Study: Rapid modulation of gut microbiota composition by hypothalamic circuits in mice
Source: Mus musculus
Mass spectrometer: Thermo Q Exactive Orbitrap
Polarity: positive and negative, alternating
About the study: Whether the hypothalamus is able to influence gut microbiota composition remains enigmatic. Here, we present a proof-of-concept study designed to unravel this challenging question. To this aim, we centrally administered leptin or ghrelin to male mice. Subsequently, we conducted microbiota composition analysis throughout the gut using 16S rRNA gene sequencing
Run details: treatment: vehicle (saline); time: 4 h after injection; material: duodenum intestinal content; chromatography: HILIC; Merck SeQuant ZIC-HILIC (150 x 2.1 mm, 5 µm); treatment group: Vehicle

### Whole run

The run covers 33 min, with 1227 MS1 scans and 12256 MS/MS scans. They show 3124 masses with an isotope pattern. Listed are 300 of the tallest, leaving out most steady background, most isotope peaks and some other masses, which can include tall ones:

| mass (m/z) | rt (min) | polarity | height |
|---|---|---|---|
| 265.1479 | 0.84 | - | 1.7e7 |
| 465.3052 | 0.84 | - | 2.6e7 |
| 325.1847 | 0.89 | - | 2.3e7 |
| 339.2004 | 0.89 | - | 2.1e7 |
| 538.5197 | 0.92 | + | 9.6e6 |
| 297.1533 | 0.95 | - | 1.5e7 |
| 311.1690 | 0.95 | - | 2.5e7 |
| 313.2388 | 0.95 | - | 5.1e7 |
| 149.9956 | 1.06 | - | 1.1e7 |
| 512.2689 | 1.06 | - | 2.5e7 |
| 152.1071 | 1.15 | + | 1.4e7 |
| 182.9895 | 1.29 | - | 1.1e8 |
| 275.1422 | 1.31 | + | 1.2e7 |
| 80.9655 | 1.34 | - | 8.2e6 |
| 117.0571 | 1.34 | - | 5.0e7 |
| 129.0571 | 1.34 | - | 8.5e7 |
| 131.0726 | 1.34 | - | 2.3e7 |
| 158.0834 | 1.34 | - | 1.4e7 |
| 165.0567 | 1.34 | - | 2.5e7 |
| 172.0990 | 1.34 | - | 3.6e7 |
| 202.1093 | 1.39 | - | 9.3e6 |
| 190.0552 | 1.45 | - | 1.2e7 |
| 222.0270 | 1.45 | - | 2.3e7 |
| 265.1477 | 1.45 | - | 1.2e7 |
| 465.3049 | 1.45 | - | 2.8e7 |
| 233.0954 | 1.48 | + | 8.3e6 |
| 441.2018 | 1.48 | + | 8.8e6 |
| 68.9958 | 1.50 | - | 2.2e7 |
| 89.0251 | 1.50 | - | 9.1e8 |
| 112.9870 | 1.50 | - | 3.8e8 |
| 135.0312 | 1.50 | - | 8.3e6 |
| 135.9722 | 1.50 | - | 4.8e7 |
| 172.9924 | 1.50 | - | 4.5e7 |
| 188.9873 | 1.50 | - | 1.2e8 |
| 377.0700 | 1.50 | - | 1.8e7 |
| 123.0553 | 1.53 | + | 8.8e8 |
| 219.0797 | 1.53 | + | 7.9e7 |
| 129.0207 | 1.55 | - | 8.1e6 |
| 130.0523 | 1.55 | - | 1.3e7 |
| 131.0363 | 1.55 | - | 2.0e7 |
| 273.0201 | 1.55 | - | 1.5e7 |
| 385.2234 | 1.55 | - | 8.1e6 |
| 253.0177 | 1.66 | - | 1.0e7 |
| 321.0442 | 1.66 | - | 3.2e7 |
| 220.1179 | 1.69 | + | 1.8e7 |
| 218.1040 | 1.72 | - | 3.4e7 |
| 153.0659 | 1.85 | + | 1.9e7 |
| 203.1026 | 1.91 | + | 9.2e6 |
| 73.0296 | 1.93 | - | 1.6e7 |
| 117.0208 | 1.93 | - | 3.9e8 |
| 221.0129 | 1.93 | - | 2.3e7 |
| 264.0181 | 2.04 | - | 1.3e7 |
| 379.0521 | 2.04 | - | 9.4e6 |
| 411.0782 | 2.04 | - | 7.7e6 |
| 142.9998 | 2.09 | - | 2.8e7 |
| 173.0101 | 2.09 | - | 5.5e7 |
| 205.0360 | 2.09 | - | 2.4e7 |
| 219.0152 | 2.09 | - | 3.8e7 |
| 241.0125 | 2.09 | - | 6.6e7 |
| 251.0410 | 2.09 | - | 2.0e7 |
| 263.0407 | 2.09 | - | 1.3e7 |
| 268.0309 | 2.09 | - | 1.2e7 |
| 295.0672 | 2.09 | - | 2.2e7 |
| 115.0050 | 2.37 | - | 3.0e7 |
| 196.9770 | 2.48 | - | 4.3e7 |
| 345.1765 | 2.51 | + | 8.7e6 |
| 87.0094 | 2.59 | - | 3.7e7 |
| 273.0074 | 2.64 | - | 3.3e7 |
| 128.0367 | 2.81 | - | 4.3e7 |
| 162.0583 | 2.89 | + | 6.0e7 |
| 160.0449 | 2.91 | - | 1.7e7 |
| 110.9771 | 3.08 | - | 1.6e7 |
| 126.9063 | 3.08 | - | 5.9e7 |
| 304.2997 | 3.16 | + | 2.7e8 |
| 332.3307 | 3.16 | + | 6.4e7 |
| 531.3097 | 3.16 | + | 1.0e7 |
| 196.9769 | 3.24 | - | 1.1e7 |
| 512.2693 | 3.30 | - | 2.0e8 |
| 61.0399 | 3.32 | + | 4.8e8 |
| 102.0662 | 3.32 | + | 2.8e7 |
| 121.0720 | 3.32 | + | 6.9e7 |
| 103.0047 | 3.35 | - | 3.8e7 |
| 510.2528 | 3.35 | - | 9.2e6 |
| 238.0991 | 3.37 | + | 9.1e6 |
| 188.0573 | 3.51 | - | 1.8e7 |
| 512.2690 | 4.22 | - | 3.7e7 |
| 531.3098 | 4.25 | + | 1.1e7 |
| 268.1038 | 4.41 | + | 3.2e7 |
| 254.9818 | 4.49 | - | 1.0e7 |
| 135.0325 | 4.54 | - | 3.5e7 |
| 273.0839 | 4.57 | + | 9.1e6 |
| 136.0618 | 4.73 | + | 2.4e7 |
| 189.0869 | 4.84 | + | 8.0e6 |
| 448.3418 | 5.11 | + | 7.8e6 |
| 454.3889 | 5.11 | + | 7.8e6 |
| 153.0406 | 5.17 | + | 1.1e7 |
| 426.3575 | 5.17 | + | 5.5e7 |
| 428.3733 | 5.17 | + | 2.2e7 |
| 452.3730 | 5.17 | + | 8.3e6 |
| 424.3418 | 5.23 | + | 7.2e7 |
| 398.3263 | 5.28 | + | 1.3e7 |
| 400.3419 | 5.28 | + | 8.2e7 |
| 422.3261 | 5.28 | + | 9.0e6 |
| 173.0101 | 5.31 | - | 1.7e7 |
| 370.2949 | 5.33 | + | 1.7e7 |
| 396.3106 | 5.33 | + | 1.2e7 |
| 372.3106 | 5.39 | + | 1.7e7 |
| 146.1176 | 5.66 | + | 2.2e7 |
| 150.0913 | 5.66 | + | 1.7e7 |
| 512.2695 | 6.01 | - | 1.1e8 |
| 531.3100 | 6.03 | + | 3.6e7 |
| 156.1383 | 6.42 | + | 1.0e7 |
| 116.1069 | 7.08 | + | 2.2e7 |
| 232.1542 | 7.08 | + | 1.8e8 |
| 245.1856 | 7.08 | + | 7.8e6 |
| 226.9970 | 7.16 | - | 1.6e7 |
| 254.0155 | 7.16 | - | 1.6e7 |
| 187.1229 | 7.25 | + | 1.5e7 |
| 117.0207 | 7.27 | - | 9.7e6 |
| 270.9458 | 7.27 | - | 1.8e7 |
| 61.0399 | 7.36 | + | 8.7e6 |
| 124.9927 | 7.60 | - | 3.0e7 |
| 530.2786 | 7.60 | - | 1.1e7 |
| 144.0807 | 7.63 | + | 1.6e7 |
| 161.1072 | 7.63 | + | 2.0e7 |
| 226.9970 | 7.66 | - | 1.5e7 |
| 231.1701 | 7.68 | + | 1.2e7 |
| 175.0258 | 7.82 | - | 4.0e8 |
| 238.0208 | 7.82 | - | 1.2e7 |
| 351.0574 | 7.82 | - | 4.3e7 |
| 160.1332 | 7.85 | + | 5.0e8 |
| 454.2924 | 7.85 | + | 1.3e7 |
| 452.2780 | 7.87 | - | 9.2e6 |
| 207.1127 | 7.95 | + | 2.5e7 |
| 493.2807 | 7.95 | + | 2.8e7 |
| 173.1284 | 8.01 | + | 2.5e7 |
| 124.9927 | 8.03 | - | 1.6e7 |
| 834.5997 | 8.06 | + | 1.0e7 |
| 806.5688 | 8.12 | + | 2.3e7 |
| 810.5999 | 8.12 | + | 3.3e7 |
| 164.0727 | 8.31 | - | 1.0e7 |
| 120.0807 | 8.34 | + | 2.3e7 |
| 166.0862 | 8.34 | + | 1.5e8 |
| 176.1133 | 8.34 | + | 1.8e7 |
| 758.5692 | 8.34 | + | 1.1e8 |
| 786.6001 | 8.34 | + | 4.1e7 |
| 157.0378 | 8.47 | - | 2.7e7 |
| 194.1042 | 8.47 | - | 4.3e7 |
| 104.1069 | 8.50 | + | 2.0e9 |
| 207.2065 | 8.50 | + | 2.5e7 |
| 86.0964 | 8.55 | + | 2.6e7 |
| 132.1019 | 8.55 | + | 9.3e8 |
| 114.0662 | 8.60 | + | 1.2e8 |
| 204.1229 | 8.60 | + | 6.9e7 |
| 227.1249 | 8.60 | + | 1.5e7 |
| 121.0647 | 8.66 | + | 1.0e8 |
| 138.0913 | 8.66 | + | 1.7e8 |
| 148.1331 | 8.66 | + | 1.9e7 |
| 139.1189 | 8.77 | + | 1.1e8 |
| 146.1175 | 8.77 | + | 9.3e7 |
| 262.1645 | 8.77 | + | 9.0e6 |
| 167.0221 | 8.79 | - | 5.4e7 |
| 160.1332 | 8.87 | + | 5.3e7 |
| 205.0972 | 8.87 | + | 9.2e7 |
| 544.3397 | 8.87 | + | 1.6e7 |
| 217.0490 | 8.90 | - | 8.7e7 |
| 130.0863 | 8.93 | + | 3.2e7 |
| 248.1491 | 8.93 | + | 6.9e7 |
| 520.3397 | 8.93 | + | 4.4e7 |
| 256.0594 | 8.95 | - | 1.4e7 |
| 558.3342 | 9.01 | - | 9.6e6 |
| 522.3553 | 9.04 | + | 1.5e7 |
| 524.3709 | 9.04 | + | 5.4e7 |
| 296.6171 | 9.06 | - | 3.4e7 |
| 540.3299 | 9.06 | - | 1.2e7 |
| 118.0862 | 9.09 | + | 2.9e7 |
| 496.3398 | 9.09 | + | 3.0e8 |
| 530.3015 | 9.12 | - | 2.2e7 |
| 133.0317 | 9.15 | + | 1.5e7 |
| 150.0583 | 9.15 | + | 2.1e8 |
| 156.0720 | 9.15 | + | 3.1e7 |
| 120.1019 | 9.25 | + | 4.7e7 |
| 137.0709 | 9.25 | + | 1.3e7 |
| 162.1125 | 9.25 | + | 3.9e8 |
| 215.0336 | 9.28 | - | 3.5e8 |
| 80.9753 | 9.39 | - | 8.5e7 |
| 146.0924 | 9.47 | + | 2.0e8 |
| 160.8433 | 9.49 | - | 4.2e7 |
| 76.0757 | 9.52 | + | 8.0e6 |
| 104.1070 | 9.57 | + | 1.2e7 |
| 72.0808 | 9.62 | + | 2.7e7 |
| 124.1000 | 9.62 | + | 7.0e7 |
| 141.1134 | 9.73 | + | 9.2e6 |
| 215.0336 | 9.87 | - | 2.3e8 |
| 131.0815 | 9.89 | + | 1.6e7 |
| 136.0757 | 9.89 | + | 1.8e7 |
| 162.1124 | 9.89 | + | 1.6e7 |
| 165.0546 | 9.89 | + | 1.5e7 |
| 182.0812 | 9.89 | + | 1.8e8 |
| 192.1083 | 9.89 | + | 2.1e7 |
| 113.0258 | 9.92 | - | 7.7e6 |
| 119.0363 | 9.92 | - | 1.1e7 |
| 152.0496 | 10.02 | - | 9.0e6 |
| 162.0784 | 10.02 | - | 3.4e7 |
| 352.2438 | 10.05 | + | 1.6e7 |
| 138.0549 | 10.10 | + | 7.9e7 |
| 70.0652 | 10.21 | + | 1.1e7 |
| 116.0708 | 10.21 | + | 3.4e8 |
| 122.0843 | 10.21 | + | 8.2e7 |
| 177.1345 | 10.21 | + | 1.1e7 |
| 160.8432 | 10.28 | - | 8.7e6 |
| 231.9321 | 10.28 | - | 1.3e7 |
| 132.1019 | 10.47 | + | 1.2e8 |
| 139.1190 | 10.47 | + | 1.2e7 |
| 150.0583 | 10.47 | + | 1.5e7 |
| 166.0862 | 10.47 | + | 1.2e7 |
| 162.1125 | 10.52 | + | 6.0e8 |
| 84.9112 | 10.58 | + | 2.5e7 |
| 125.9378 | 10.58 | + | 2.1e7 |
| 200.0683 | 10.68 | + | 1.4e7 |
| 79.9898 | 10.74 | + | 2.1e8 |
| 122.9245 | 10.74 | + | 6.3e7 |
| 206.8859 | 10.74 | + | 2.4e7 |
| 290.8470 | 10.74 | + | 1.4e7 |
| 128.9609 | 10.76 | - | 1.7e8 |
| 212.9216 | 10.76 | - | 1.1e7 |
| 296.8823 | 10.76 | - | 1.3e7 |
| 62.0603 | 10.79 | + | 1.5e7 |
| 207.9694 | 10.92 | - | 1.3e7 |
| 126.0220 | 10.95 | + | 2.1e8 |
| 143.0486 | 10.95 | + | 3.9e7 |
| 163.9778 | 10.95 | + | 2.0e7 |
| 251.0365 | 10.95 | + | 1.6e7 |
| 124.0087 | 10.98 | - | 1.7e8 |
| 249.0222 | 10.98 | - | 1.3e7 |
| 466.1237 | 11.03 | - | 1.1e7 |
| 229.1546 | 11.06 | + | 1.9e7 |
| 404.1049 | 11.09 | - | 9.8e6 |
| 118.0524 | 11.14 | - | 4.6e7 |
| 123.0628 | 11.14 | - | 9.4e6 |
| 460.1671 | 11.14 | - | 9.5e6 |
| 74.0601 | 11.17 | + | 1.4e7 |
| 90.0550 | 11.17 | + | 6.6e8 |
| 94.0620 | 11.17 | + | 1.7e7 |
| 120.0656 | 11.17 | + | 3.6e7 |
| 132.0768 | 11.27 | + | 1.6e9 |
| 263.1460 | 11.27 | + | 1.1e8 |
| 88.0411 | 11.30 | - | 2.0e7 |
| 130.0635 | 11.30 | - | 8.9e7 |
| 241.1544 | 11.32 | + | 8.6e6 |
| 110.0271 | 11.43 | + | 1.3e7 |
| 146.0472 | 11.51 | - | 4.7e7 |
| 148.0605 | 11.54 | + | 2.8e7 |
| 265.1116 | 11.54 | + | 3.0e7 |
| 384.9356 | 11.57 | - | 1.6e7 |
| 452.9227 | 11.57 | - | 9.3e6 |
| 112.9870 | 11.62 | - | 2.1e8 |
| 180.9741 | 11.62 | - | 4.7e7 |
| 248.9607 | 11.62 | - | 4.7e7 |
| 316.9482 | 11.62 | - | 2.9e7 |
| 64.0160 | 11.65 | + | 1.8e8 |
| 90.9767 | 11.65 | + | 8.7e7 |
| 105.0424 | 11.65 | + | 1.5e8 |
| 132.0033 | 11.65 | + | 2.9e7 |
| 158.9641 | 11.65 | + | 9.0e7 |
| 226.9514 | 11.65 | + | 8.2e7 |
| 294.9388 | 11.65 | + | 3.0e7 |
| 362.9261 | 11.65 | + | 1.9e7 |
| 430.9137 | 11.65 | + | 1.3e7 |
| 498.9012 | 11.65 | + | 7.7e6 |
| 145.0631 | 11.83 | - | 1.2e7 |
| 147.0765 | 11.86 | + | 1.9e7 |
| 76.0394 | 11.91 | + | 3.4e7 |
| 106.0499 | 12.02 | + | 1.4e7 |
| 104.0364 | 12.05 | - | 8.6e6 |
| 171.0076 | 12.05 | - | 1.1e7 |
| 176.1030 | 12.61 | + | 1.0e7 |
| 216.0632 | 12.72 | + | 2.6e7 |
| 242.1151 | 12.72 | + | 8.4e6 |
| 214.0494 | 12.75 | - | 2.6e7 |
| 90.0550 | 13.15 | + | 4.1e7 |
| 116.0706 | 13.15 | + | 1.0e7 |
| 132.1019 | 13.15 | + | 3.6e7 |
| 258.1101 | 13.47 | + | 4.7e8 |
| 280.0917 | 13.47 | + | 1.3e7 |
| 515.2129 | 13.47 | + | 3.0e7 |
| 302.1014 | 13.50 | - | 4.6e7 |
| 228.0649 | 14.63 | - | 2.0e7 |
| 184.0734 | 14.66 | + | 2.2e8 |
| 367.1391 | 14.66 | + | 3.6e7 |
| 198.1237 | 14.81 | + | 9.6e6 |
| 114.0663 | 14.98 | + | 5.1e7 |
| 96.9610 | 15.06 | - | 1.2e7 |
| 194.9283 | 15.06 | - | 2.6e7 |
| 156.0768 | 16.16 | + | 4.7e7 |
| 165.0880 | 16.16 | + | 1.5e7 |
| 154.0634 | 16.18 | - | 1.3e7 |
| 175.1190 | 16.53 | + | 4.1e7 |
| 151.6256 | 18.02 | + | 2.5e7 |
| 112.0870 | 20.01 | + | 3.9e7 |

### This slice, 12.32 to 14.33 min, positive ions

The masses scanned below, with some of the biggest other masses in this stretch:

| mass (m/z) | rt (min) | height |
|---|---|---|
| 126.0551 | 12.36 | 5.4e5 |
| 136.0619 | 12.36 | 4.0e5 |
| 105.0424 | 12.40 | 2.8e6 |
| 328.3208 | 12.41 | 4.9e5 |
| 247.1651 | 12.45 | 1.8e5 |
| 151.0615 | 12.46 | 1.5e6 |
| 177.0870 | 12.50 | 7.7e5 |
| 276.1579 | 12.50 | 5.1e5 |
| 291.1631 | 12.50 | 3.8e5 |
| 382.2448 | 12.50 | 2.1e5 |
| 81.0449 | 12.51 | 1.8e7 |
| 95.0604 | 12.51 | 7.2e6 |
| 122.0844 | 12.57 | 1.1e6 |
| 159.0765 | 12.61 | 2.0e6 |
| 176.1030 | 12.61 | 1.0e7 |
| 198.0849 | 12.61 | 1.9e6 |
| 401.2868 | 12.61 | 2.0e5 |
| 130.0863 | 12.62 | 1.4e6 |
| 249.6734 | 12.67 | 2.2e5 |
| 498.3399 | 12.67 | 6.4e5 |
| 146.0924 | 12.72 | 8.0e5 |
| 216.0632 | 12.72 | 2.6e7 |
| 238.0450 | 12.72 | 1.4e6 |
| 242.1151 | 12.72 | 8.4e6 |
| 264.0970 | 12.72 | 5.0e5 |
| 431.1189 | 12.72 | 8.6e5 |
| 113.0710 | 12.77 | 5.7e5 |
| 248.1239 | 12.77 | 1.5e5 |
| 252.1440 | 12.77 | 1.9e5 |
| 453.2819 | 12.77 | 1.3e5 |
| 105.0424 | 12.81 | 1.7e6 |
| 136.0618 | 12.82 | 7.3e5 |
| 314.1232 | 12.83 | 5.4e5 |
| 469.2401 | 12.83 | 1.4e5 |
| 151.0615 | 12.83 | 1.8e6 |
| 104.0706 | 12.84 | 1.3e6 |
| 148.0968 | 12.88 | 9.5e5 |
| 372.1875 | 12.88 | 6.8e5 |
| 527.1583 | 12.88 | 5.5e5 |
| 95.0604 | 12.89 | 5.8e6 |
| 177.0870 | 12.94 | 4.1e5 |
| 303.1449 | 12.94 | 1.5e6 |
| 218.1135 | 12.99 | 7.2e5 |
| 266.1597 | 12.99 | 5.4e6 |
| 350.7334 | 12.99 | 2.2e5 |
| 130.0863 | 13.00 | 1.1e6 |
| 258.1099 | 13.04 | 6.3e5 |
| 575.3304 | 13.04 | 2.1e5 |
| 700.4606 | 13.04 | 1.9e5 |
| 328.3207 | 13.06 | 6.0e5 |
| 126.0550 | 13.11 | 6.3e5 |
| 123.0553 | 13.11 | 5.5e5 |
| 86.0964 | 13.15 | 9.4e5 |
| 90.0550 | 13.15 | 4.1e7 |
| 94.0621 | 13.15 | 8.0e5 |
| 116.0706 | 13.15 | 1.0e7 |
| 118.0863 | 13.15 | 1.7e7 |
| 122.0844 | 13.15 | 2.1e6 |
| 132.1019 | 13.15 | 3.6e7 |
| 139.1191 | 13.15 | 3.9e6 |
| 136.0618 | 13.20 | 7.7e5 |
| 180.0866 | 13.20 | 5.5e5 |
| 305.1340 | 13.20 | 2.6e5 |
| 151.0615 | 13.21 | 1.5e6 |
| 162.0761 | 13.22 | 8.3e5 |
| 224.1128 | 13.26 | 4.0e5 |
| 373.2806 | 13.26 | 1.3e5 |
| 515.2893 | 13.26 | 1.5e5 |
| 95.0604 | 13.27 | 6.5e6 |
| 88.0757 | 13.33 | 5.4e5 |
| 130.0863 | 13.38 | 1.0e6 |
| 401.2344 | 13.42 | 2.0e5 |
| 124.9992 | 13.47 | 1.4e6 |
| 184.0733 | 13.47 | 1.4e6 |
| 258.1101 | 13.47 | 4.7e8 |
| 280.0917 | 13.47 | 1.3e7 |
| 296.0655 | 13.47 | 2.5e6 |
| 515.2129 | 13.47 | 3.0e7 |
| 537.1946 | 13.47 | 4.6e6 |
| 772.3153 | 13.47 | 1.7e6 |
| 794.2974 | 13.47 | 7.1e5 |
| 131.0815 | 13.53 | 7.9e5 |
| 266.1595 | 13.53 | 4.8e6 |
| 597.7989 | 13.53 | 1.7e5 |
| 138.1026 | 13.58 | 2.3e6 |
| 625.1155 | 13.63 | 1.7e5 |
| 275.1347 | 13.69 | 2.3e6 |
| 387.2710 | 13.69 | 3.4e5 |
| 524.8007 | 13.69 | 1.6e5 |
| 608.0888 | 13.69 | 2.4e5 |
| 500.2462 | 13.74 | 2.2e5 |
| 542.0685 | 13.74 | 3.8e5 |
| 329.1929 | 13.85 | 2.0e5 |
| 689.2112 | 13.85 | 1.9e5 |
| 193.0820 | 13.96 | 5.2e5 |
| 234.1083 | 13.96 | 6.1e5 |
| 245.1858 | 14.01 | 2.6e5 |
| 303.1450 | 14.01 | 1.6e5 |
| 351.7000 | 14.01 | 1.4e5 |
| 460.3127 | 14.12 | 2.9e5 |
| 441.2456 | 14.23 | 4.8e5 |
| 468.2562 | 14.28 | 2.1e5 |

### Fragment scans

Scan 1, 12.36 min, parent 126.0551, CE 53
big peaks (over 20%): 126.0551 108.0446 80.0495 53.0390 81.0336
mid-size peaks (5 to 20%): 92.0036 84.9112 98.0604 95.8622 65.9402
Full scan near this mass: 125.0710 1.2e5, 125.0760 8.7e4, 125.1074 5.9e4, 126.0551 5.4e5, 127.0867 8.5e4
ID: C6H8NO2+; most likely C6H7NO2 as [M+H]+. No structure assigned.
Peak assignments: 53.0390: C4H5+ (loss of C2H3NO2); 80.0495: C5H6N+ (loss of CH2O2); 81.0336: C5H5O+ (loss of CH3NO); 98.0604: C5H8NO+ (loss of CO); 108.0446: C6H6NO+ (loss of H2O); 126.0551: precursor
Candidates for C6H7NO2 [M+H]+, with the chance of each: 0.06 4-Aminocatechol, Nc1ccc(O)c(O)c1; 0.04 3-aminobenzene-1,2-diol, Nc1cccc(O)c1O; 0.90 something else

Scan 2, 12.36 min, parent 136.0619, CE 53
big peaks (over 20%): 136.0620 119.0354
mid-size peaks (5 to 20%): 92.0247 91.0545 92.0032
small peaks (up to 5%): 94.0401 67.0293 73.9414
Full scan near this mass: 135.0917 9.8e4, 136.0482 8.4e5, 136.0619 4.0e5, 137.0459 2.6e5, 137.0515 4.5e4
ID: The ion is C5H6N5+. Class: Imidazopyrimidines.
Peak assignments: 67.0293: C3H3N2+ (loss of C2H3N3); 92.0247: C4H2N3+ (loss of CH4N2); 94.0401: C4H4N3+ (loss of CH2N2); 119.0354: C5H3N4+ (loss of NH3); 136.0620: precursor

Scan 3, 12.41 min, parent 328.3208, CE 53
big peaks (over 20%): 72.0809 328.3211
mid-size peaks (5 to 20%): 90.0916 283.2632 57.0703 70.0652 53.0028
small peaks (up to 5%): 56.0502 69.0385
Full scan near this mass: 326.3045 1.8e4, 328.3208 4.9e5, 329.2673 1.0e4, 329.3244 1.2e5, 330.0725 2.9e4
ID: C20H42NO2+; most likely C20H41NO2 as [M+H]+. No structure assigned. Class: Fatty Acyls.
Peak assignments: 53.0028: C3HO+; 56.0502: C3H6N+; 57.0703: C4H9+; 70.0652: C4H8N+; 72.0809: C4H10N+; 90.0916: C4H12NO+; 283.2632: C18H35O2+ (loss of C2H7N); 328.3211: precursor
Candidates for C20H41NO2 [M+H]+, with the chance of each: 0.16 2-(dimethylamino)ethyl hexadecanoate, CCCCCCCCCCCCCCCC(=O)OCCN(C)C; 0.09 1-(dimethylamino)ethyl hexadecanoate, CCCCCCCCCCCCCCCC(=O)OC(C)N(C)C; 0.75 something else

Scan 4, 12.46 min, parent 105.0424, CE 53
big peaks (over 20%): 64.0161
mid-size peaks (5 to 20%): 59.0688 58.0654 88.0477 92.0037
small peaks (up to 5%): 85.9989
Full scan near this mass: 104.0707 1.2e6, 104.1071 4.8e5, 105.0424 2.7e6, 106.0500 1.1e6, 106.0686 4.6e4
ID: The ion is C4H6N2Na+. This ion alone may not settle the call.
Peak assignments: 64.0161: C2H3NNa+ (loss of C2H3N)

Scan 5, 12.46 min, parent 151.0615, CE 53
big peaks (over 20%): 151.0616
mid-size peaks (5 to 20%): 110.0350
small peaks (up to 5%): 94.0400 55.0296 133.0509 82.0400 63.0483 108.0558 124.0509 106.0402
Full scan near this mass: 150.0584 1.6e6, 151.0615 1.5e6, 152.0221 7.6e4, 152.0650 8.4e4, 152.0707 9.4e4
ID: The ion is C6H7N4O+. Class: Imidazopyrimidines.
Peak assignments: 55.0296: C2H3N2+ (loss of C4H4N2O); 82.0400: C3H4N3+ (loss of C3H3NO); 94.0400: C4H4N3+ (loss of C2H3NO); 106.0402: C5H4N3+ (loss of CH3NO); 108.0558: C5H6N3+ (loss of HNCO); 110.0350: C4H4N3O+ (loss of C2H3N); 124.0509: C5H6N3O+ (loss of HCN); 133.0509: C6H5N4+ (loss of H2O); 151.0616: precursor

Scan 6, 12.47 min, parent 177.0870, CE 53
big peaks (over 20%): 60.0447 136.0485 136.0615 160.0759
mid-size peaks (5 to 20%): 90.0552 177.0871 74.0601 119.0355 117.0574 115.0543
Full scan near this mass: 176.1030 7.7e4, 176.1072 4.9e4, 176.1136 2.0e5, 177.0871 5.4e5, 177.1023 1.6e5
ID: The ion is C6H13N2O4+. Class: Carboxylic acids and derivatives.
Peak assignments: 60.0447: C2H6NO+; 74.0601: C3H8NO+; 90.0552: C3H8NO2+ (loss of C3H5NO2); 136.0615: C4H10NO4+ (loss of C2H3N); 177.0871: precursor

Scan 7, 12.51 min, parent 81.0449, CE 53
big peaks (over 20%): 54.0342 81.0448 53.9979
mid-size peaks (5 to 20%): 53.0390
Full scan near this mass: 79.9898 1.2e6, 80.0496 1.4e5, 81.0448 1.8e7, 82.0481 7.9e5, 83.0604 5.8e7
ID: C4H5N2+; most likely C4H4N2 as [M+H]+. No structure assigned.
Peak assignments: 54.0342: C3H4N+ (loss of HCN); 81.0448: precursor

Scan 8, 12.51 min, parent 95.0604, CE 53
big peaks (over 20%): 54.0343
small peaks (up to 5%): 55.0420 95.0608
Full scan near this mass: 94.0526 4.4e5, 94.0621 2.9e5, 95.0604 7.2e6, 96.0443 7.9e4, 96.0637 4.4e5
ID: The ion is C5H7N2+.
Peak assignments: 54.0343: C3H4N+ (loss of C2H3N); 95.0608: precursor

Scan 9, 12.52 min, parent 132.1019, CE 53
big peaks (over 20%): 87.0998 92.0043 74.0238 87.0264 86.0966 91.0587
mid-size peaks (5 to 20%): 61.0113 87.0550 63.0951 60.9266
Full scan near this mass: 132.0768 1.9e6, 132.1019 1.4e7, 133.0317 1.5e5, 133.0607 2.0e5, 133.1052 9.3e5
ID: C6H14NO2+; most likely C6H13NO2 as [M+H]+. No structure assigned. Much of the strong signal is not assigned to this ion.

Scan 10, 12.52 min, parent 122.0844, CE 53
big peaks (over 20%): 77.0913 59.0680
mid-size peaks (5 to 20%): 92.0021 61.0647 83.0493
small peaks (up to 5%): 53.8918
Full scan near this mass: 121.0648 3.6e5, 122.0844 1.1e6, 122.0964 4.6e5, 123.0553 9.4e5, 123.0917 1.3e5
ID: No confident formula. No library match.

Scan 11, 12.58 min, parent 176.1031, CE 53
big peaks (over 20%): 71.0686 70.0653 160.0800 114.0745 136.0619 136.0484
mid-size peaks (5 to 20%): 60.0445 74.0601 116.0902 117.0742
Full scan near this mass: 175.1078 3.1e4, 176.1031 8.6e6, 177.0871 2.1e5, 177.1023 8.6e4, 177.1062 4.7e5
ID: The ion is C6H14N3O3+. Much of the strong signal is not assigned to this ion.

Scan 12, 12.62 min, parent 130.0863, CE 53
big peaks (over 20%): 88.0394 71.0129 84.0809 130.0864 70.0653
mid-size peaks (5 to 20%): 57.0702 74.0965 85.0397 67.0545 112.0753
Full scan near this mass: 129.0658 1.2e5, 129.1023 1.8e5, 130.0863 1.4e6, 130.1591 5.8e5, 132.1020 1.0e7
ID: C6H12NO2+; most likely C6H11NO2 as [M+H]+. No structure assigned. Class: Carboxylic acids and derivatives.
Peak assignments: 57.0702: C4H9+ (loss of C2H3NO2); 67.0545: C5H7+ (loss of CH5NO2); 70.0653: C4H8N+ (loss of C2H4O2); 71.0129: C3H3O2+ (loss of C3H9N); 74.0965: C4H12N+ (loss of C2O2); 84.0809: C5H10N+ (loss of CH2O2); 88.0394: C3H6NO2+ (loss of C3H6); 112.0753: C6H10NO+ (loss of H2O); 130.0864: precursor
Candidates for C6H11NO2 [M+H]+, with the chance of each: 0.33 Pipecolic acid, O=C(O)C1CCCCN1; 0.04 2-iminohexanoic acid, CCCCC(=N)C(=O)O; 0.63 something else

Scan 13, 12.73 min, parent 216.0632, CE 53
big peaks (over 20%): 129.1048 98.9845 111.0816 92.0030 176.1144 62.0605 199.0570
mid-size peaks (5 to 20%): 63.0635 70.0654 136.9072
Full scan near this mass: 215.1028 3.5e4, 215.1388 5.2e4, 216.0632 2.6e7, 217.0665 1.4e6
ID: Tentative composition C5H15NO6P+. Much of the strong signal is not assigned to this ion.

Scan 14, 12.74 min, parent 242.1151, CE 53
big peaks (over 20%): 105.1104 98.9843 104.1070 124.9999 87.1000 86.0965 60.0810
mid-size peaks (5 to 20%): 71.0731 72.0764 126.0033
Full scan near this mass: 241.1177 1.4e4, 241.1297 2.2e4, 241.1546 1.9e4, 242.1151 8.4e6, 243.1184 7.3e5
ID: The ion is C8H21NO5P+.
Peak assignments: 60.0810: C3H10N+; 86.0965: C5H12N+; 98.9843: H4O4P+; 104.1070: C5H14NO+; 124.9999: C2H6O4P+

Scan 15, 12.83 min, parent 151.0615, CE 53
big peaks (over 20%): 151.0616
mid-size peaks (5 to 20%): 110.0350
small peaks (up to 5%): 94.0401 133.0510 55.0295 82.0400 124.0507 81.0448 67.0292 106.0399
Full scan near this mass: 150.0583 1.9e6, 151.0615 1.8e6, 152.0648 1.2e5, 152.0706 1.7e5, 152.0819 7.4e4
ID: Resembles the [M+H]+ spectrum of Hypoxanthine (O=c1[nH]cnc2[nH]cnc12, m/z 137.0458); the precursor differs by +CH2. Likely C6H6N4O, observed as [M+H]+. The formula is firmer than the structure.
Peak assignments: 55.0295: C2H3N2+ (loss of C4H4N2O); 67.0292: C3H3N2+ (loss of C3H4N2O); 81.0448: C4H5N2+ (loss of C2H2N2O); 82.0400: C3H4N3+ (loss of C3H3NO); 94.0401: C4H4N3+ (loss of C2H3NO); 106.0399: C5H4N3+ (loss of CH3NO); 110.0350: C4H4N3O+ (loss of C2H3N); 124.0507: C5H6N3O+ (loss of HCN); 133.0510: C6H5N4+ (loss of H2O); 151.0616: precursor

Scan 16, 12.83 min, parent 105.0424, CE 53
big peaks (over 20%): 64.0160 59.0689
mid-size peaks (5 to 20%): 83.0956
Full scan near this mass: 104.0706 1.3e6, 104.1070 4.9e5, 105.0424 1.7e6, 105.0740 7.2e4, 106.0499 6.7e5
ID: The ion is C4H6N2Na+. This ion alone may not settle the call.
Peak assignments: 64.0160: C2H3NNa+ (loss of C2H3N)

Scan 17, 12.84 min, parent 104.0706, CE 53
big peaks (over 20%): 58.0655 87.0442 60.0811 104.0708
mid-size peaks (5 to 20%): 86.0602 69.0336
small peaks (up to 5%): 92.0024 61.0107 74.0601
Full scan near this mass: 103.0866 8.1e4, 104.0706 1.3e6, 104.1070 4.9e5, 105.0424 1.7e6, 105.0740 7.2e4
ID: C4H10NO2+; most likely C4H9NO2 as [M+H]+. No structure assigned.
Peak assignments: 58.0655: C3H8N+ (loss of CH2O2); 60.0811: C3H10N+ (loss of CO2); 69.0336: C4H5O+ (loss of H2O + NH3); 86.0602: C4H8NO+ (loss of H2O); 87.0442: C4H7O2+ (loss of NH3); 104.0708: precursor

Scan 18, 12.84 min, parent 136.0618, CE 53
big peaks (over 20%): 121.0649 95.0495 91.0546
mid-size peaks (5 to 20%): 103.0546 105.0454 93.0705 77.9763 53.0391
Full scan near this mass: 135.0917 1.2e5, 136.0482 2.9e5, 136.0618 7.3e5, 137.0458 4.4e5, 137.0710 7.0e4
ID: The ion is C5H6N5+. This scan alone may not settle the call. Much of the strong signal is not assigned to this ion.

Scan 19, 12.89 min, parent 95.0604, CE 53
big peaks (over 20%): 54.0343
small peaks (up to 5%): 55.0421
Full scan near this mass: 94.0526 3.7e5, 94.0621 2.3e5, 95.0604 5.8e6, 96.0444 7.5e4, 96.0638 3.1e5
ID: The ion is C5H7N2+.
Peak assignments: 54.0343: C3H4N+ (loss of C2H3N)

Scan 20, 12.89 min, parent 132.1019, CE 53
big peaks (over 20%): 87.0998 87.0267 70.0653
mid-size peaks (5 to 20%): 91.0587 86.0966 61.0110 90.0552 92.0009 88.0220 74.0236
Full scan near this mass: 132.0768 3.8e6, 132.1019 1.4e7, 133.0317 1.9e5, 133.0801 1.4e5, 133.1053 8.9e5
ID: C6H14NO2+; most likely C6H13NO2 as [M+H]+. No structure assigned. Much of the strong signal is not assigned to this ion.

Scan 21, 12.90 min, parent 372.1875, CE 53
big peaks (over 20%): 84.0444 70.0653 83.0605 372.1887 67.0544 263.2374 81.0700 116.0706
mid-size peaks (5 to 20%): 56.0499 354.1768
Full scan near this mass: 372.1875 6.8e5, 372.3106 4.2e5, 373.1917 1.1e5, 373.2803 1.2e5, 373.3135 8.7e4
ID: Tentative composition C15H26N5O6+.
Peak assignments: 56.0499: C3H6N+; 67.0544: C5H7+; 70.0653: C4H8N+; 81.0700: C6H9+; 83.0605: C4H7N2+; 84.0444: C4H6NO+; 116.0706: C5H10NO2+; 354.1768: C15H24N5O5+ (loss of H2O); 372.1887: precursor
Candidates for C15H25N5O6 [M+H]+, with the chance of each: 0.38 Gln-Gln-Pro, NC(=O)CCC(N)C(=O)NC(CCC(N)=O)C(=O)N1CCCC1C(=O)O; 0.15 Gln-Pro-Gln, NC(=O)CCC(N)C(=O)N1CCCC1C(=O)NC(CCC(N)=O)C(=O)O; 0.47 something else

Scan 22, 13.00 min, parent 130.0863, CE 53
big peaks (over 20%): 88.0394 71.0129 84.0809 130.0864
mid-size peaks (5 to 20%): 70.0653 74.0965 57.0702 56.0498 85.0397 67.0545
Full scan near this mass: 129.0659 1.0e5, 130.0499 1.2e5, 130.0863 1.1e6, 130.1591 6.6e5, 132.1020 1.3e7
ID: C6H12NO2+; most likely C6H11NO2 as [M+H]+. No structure assigned. Class: Carboxylic acids and derivatives.
Peak assignments: 56.0498: C3H6N+ (loss of C3H6O2); 57.0702: C4H9+ (loss of C2H3NO2); 67.0545: C5H7+ (loss of CH5NO2); 70.0653: C4H8N+ (loss of C2H4O2); 71.0129: C3H3O2+ (loss of C3H9N); 74.0965: C4H12N+ (loss of C2O2); 84.0809: C5H10N+ (loss of CH2O2); 88.0394: C3H6NO2+ (loss of C3H6); 130.0864: precursor
Candidates for C6H11NO2 [M+H]+, with the chance of each: 0.33 Pipecolic acid, O=C(O)C1CCCCN1; 0.04 2-iminohexanoic acid, CCCCC(=N)C(=O)O; 0.63 something else

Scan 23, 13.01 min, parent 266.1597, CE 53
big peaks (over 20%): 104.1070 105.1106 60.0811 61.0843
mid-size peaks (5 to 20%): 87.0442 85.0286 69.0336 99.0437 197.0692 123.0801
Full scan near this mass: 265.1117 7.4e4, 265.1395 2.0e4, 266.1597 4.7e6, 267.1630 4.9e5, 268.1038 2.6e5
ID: C11H24NO6+; most likely C11H24NO6 as [M]+. No structure assigned. Class: Organooxygen compounds.
Peak assignments: 60.0811: C3H10N+; 69.0336: C4H5O+; 85.0286: C4H5O2+; 87.0442: C4H7O2+; 99.0437: C5H7O2+; 104.1070: C5H14NO+; 123.0801: C8H11O+
Candidates for C11H24NO6 [M]+, with the chance of each: 0.45 C[N+](C)(C)CCOC1OC(CO)C(O)C(O)C1O; 0.03 C[N+](C)(C)CCOCC1OC(O)C(O)C(O)C1O; 0.52 something else

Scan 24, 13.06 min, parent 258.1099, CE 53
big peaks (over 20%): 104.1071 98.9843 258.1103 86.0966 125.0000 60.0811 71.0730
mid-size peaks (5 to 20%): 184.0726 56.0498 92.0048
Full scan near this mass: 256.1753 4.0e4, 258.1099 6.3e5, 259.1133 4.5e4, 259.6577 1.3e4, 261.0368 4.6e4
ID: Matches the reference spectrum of Glycero-3-phosphocholine. Formula C8H21NO6P, ion [M]+, structure C(O)C(O)COP(=O)(O)OCC[N+](C)(C)C. Belongs to Lipids and lipid-like molecules > Glycerophospholipids.
Peak assignments: 56.0498: C3H6N+; 60.0811: C3H10N+ protonated trimethylamine; 86.0966: C5H12N+; 98.9843: H4O4P+; 104.1071: C5H14NO+ choline; 125.0000: C2H6O4P+; 184.0726: C5H15NO4P+ phosphocholine head group; 258.1103: precursor

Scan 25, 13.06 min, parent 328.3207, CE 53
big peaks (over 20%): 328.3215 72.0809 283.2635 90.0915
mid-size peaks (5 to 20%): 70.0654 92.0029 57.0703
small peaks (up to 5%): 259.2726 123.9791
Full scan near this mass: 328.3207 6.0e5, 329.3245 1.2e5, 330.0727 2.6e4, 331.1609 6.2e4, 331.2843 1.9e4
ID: C20H42NO2+; most likely C20H41NO2 as [M+H]+. No structure assigned. Class: Fatty Acyls.
Peak assignments: 57.0703: C4H9+; 70.0654: C4H8N+; 72.0809: C4H10N+; 90.0915: C4H12NO+; 283.2635: C18H35O2+ (loss of C2H7N); 328.3215: precursor
Candidates for C20H41NO2 [M+H]+, with the chance of each: 0.16 2-(dimethylamino)ethyl hexadecanoate, CCCCCCCCCCCCCCCC(=O)OCCN(C)C; 0.09 1-(dimethylamino)ethyl hexadecanoate, CCCCCCCCCCCCCCCC(=O)OC(C)N(C)C; 0.75 something else

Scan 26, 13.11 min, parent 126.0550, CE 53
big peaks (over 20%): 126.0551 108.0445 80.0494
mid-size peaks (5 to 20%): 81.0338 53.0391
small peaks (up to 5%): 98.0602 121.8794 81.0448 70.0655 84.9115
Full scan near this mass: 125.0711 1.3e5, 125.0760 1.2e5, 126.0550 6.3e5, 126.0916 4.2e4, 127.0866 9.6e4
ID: C6H8NO2+; most likely C6H7NO2 as [M+H]+. No structure assigned.
Peak assignments: 53.0391: C4H5+ (loss of C2H3NO2); 70.0655: C4H8N+ (loss of C2O2); 80.0494: C5H6N+ (loss of CH2O2); 81.0338: C5H5O+ (loss of CH3NO); 98.0602: C5H8NO+ (loss of CO); 108.0445: C6H6NO+ (loss of H2O); 126.0551: precursor
Candidates for C6H7NO2 [M+H]+, with the chance of each: 0.06 4-Aminocatechol, Nc1ccc(O)c(O)c1; 0.04 3-aminobenzene-1,2-diol, Nc1cccc(O)c1O; 0.90 something else

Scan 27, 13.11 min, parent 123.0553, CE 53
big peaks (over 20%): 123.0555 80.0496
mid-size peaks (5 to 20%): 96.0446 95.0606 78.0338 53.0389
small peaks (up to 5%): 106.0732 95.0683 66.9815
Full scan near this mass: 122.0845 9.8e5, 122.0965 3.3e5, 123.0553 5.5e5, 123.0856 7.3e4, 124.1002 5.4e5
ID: The ion is C6H7N2O+. Class: Pyridines and derivatives.
Peak assignments: 53.0389: C4H5+ (loss of C2H2N2O); 78.0338: C5H4N+ (loss of CH3NO); 80.0496: C5H6N+ (loss of HNCO); 95.0606: C5H7N2+ (loss of CO); 96.0446: C5H6NO+ (loss of HCN); 123.0555: precursor

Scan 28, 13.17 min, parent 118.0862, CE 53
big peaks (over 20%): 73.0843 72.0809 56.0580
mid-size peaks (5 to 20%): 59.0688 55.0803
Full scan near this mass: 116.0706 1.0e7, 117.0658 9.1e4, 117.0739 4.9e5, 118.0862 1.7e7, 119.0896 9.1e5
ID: The ion is C5H12NO2+. Much of the strong signal is not assigned to this ion.

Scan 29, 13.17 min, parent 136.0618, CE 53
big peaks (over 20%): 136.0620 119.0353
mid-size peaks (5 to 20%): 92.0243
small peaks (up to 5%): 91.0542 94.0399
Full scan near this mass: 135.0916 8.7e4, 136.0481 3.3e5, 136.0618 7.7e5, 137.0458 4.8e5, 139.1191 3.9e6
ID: The ion is C5H6N5+. Class: Imidazopyrimidines.
Peak assignments: 92.0243: C4H2N3+ (loss of CH4N2); 94.0399: C4H4N3+ (loss of CH2N2); 119.0353: C5H3N4+ (loss of NH3); 136.0620: precursor

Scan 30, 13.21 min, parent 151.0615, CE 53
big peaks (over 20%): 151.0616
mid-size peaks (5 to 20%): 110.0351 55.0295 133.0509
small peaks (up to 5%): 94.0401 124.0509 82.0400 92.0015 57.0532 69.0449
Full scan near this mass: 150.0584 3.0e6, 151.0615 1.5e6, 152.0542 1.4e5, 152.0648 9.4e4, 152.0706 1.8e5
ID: The ion is C6H7N4O+. Class: Imidazopyrimidines.
Peak assignments: 55.0295: C2H3N2+ (loss of C4H4N2O); 69.0449: C3H5N2+ (loss of C3H2N2O); 82.0400: C3H4N3+ (loss of C3H3NO); 92.0015: C4N2O+•; 94.0401: C4H4N3+ (loss of C2H3NO); 110.0351: C4H4N3O+ (loss of C2H3N); 124.0509: C5H6N3O+ (loss of HCN); 133.0509: C6H5N4+ (loss of H2O); 151.0616: precursor

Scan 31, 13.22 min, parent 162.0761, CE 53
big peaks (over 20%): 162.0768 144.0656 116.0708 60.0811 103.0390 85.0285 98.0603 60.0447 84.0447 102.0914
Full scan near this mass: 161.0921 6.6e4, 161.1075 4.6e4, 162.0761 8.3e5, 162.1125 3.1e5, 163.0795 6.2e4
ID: The ion is C6H12NO4+.
Peak assignments: 60.0447: C2H6NO+; 60.0811: C3H10N+; 84.0447: C4H6NO+ (loss of C2H6O3); 85.0285: C4H5O2+ (loss of C2H7NO2); 98.0603: C5H8NO+ (loss of CH2O2 + H2O); 103.0390: C4H7O3+ (loss of C2H5NO); 116.0708: C5H10NO2+ (loss of CH2O2); 144.0656: C6H10NO3+ (loss of H2O); 162.0768: precursor

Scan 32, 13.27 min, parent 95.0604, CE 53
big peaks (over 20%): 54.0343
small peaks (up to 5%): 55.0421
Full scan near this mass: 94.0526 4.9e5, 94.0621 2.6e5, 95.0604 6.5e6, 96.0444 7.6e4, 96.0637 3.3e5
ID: The ion is C5H7N2+.
Peak assignments: 54.0343: C3H4N+ (loss of C2H3N)

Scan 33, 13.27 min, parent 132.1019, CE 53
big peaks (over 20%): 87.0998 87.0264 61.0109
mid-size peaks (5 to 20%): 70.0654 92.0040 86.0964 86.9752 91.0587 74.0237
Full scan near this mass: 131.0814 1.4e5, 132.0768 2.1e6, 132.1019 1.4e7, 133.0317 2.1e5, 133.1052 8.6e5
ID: C6H14NO2+; most likely C6H13NO2 as [M+H]+. No structure assigned. Much of the strong signal is not assigned to this ion.

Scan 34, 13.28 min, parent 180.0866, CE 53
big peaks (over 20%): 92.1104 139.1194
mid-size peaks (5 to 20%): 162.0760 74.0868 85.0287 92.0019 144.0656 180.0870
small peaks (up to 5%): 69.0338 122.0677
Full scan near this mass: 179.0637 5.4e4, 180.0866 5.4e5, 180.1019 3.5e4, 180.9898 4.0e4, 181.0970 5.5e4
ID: The ion is C6H14NO5+. Much of the strong signal is not assigned to this ion.

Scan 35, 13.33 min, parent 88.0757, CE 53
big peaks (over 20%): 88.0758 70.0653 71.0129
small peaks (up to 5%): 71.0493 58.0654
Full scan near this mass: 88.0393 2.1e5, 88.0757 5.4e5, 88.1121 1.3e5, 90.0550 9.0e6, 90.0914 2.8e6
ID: C4H10NO+; most likely C4H9NO as [M+H]+. No structure assigned.
Peak assignments: 58.0654: C3H8N+ (loss of CH2O); 70.0653: C4H8N+ (loss of H2O); 71.0493: C4H7O+ (loss of NH3); 88.0758: precursor
Candidates for C4H9NO [M+H]+, with the chance of each: 0.15 2-(1-Aziridinyl)ethanol, OCCN1CC1; 0.06 pyrrolidin-3-ol, OC1CCNC1; 0.06 Morpholine, C1COCCN1; 0.04 3-aminobutan-2-one, CC(=O)C(C)N; 0.69 something else

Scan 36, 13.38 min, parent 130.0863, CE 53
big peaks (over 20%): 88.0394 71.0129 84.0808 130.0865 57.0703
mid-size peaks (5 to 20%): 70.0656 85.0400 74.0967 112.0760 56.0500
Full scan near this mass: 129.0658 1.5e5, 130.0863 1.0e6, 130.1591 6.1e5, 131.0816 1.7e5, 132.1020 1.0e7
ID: C6H12NO2+; most likely C6H11NO2 as [M+H]+. No structure assigned. Class: Carboxylic acids and derivatives.
Peak assignments: 56.0500: C3H6N+ (loss of C3H6O2); 57.0703: C4H9+ (loss of C2H3NO2); 70.0656: C4H8N+ (loss of C2H4O2); 71.0129: C3H3O2+ (loss of C3H9N); 74.0967: C4H12N+ (loss of C2O2); 84.0808: C5H10N+ (loss of CH2O2); 88.0394: C3H6NO2+ (loss of C3H6); 112.0760: C6H10NO+ (loss of H2O); 130.0865: precursor
Candidates for C6H11NO2 [M+H]+, with the chance of each: 0.33 Pipecolic acid, O=C(O)C1CCCCN1; 0.04 2-iminohexanoic acid, CCCCC(=N)C(=O)O; 0.63 something else

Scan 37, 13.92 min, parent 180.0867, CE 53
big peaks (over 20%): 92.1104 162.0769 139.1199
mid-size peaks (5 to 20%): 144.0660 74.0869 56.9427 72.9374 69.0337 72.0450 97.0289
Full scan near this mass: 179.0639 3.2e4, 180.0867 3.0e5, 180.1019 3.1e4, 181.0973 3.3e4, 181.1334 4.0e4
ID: The ion is C6H14NO5+. Much of the strong signal is not assigned to this ion.

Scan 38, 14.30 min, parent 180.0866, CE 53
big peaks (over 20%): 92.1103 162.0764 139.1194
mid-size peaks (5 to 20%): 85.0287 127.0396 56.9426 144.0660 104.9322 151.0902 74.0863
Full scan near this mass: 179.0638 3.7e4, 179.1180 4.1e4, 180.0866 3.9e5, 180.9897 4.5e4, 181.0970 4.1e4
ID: The ion is C6H14NO5+. Much of the strong signal is not assigned to this ion.

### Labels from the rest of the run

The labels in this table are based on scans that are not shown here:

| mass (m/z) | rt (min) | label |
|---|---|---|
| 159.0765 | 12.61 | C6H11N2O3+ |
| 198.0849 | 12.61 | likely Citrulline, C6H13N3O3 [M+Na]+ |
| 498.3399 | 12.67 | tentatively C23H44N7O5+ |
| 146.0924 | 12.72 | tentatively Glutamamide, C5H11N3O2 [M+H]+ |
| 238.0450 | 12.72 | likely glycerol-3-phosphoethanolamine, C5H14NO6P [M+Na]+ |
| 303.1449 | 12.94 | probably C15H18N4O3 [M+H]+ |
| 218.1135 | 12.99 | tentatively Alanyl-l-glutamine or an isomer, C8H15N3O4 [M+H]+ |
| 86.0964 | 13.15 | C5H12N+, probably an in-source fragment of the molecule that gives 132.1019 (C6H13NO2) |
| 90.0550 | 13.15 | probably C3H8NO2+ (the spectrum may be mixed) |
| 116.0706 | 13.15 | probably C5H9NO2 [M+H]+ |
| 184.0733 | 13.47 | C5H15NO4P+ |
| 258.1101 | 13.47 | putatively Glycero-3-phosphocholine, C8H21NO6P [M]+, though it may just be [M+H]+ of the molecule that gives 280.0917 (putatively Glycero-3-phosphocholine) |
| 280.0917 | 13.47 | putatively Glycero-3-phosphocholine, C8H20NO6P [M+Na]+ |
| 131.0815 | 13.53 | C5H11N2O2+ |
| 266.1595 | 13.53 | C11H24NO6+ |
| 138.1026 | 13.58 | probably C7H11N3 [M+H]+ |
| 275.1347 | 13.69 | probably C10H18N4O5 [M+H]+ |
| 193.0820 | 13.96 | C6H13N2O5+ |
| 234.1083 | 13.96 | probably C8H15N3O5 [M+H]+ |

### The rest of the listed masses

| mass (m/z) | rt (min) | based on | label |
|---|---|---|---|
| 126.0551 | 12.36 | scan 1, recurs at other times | probably C6H7NO2 [M+H]+ (perhaps background, or a peak's tail) |
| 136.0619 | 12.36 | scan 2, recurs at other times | C5H6N5+ (perhaps background, or a peak's tail) |
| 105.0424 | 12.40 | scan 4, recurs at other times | probably C4H6N2Na+ (perhaps background, or a peak's tail) |
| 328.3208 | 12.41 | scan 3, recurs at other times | probably C20H41NO2 [M+H]+ (perhaps background, or a peak's tail) |
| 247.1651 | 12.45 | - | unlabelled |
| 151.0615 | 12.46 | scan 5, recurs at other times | C6H7N4O+ (perhaps background, or a peak's tail) |
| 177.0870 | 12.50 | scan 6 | C6H13N2O4+ |
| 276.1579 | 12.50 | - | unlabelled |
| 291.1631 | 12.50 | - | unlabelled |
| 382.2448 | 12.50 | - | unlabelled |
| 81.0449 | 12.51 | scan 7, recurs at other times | probably C4H4N2 [M+H]+ (perhaps background, or a peak's tail) |
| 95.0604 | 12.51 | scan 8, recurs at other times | C5H7N2+ (perhaps background, or a peak's tail) |
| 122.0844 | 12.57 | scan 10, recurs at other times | unlabelled (perhaps background, or a peak's tail) |
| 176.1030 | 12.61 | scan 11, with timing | probably [M+H]+ of the molecule that gives 198.0849 (likely Citrulline) |
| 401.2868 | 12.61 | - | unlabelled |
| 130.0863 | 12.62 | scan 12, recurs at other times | probably C6H11NO2 [M+H]+ (perhaps background, or a peak's tail) |
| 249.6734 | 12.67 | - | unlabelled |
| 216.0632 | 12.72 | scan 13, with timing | probably [M+H]+ of the molecule that gives 238.0450 (likely glycerol-3-phosphoethanolamine) |
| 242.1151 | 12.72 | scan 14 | C8H21NO5P+ |
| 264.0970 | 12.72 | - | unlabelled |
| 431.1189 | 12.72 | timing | probably [2M+H]+ of the molecule that gives 238.0450 (likely glycerol-3-phosphoethanolamine) |
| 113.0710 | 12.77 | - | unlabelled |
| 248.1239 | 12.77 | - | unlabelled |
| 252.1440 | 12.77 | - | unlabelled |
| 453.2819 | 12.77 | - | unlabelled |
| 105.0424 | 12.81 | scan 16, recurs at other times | probably C4H6N2Na+ (perhaps background, or a peak's tail) |
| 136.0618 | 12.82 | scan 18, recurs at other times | probably C5H6N5+ (the spectrum may be mixed) (perhaps background, or a peak's tail) |
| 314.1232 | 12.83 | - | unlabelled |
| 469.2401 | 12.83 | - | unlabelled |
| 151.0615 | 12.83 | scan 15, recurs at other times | probably C6H6N4O [M+H]+ (perhaps background, or a peak's tail) |
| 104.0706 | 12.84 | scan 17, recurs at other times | probably C4H9NO2 [M+H]+ (perhaps background, or a peak's tail) |
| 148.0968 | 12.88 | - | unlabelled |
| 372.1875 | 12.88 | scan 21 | tentatively C15H26N5O6+ |
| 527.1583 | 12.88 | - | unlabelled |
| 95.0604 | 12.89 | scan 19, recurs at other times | C5H7N2+ (perhaps background, or a peak's tail) |
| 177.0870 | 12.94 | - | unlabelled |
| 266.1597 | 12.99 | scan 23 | probably C11H24NO6 [M]+ |
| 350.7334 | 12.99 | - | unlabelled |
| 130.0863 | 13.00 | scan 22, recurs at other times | probably C6H11NO2 [M+H]+ (perhaps background, or a peak's tail) |
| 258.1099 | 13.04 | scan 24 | putatively Glycero-3-phosphocholine, C8H21NO6P [M]+ |
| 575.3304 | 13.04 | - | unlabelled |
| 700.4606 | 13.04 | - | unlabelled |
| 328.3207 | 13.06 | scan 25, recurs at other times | probably C20H41NO2 [M+H]+ (perhaps background, or a peak's tail) |
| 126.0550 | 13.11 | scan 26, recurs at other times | probably C6H7NO2 [M+H]+ (perhaps background, or a peak's tail) |
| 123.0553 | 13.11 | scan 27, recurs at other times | C6H7N2O+ (perhaps background, or a peak's tail) |
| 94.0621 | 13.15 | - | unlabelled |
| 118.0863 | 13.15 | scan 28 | probably C5H12NO2+ (the spectrum may be mixed) |
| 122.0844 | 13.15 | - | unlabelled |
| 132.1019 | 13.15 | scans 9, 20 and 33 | probably C6H13NO2 [M+H]+ (the spectrum may be mixed) |
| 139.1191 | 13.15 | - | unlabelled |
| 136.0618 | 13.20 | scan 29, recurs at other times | C5H6N5+ (perhaps background, or a peak's tail) |
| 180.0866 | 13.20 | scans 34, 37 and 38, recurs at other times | probably C6H14NO5+ (the spectrum may be mixed) (perhaps background, or a peak's tail) |
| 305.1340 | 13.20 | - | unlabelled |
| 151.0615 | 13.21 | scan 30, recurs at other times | C6H7N4O+ (perhaps background, or a peak's tail) |
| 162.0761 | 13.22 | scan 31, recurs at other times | C6H12NO4+ (perhaps background, or a peak's tail) |
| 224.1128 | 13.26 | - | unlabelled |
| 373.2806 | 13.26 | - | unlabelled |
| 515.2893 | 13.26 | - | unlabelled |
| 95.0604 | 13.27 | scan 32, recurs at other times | C5H7N2+ (perhaps background, or a peak's tail) |
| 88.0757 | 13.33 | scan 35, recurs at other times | probably C4H9NO [M+H]+ (perhaps background, or a peak's tail) |
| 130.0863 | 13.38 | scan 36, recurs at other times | probably C6H11NO2 [M+H]+ (perhaps background, or a peak's tail) |
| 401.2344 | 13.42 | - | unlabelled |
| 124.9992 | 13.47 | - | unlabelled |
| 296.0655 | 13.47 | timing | probably [M+K]+ of the molecule that gives 280.0917 (putatively Glycero-3-phosphocholine) |
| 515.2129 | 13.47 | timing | probably [2M+H]+ of the molecule that gives 280.0917 (putatively Glycero-3-phosphocholine) |
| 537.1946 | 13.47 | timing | probably [2M+Na]+ of the molecule that gives 280.0917 (putatively Glycero-3-phosphocholine) |
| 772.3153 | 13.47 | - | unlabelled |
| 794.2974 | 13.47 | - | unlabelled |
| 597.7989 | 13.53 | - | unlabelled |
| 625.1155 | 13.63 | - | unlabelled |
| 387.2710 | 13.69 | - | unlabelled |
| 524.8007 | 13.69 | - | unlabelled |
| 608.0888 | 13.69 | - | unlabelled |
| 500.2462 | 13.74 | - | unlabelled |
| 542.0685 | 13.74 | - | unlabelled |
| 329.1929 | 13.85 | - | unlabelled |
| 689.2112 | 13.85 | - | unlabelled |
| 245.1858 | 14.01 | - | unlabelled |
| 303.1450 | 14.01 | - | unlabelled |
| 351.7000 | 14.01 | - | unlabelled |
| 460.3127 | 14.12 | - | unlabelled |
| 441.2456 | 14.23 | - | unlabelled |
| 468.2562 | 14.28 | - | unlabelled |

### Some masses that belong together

- At 12.61 min, 2 masses probably come from one molecule, likely Citrulline (C6H13N3O3): 198.0849 [M+Na]+ and 176.1030 [M+H]+.
- At 12.72 min, 3 masses probably come from one molecule, likely glycerol-3-phosphoethanolamine (C5H14NO6P): 238.0450 [M+Na]+, 216.0632 [M+H]+ and 431.1189 [2M+H]+.
- At 13.15 min, 2 masses probably come from one molecule, C6H13NO2: 132.1019 [M+H]+ and 86.0964 fragment.
- At 13.47 min, 4 masses probably come from one molecule, putatively Glycero-3-phosphocholine (C8H20NO6P): 280.0917 [M+Na]+, 296.0655 [M+K]+, 515.2129 [2M+H]+ and 537.1946 [2M+Na]+.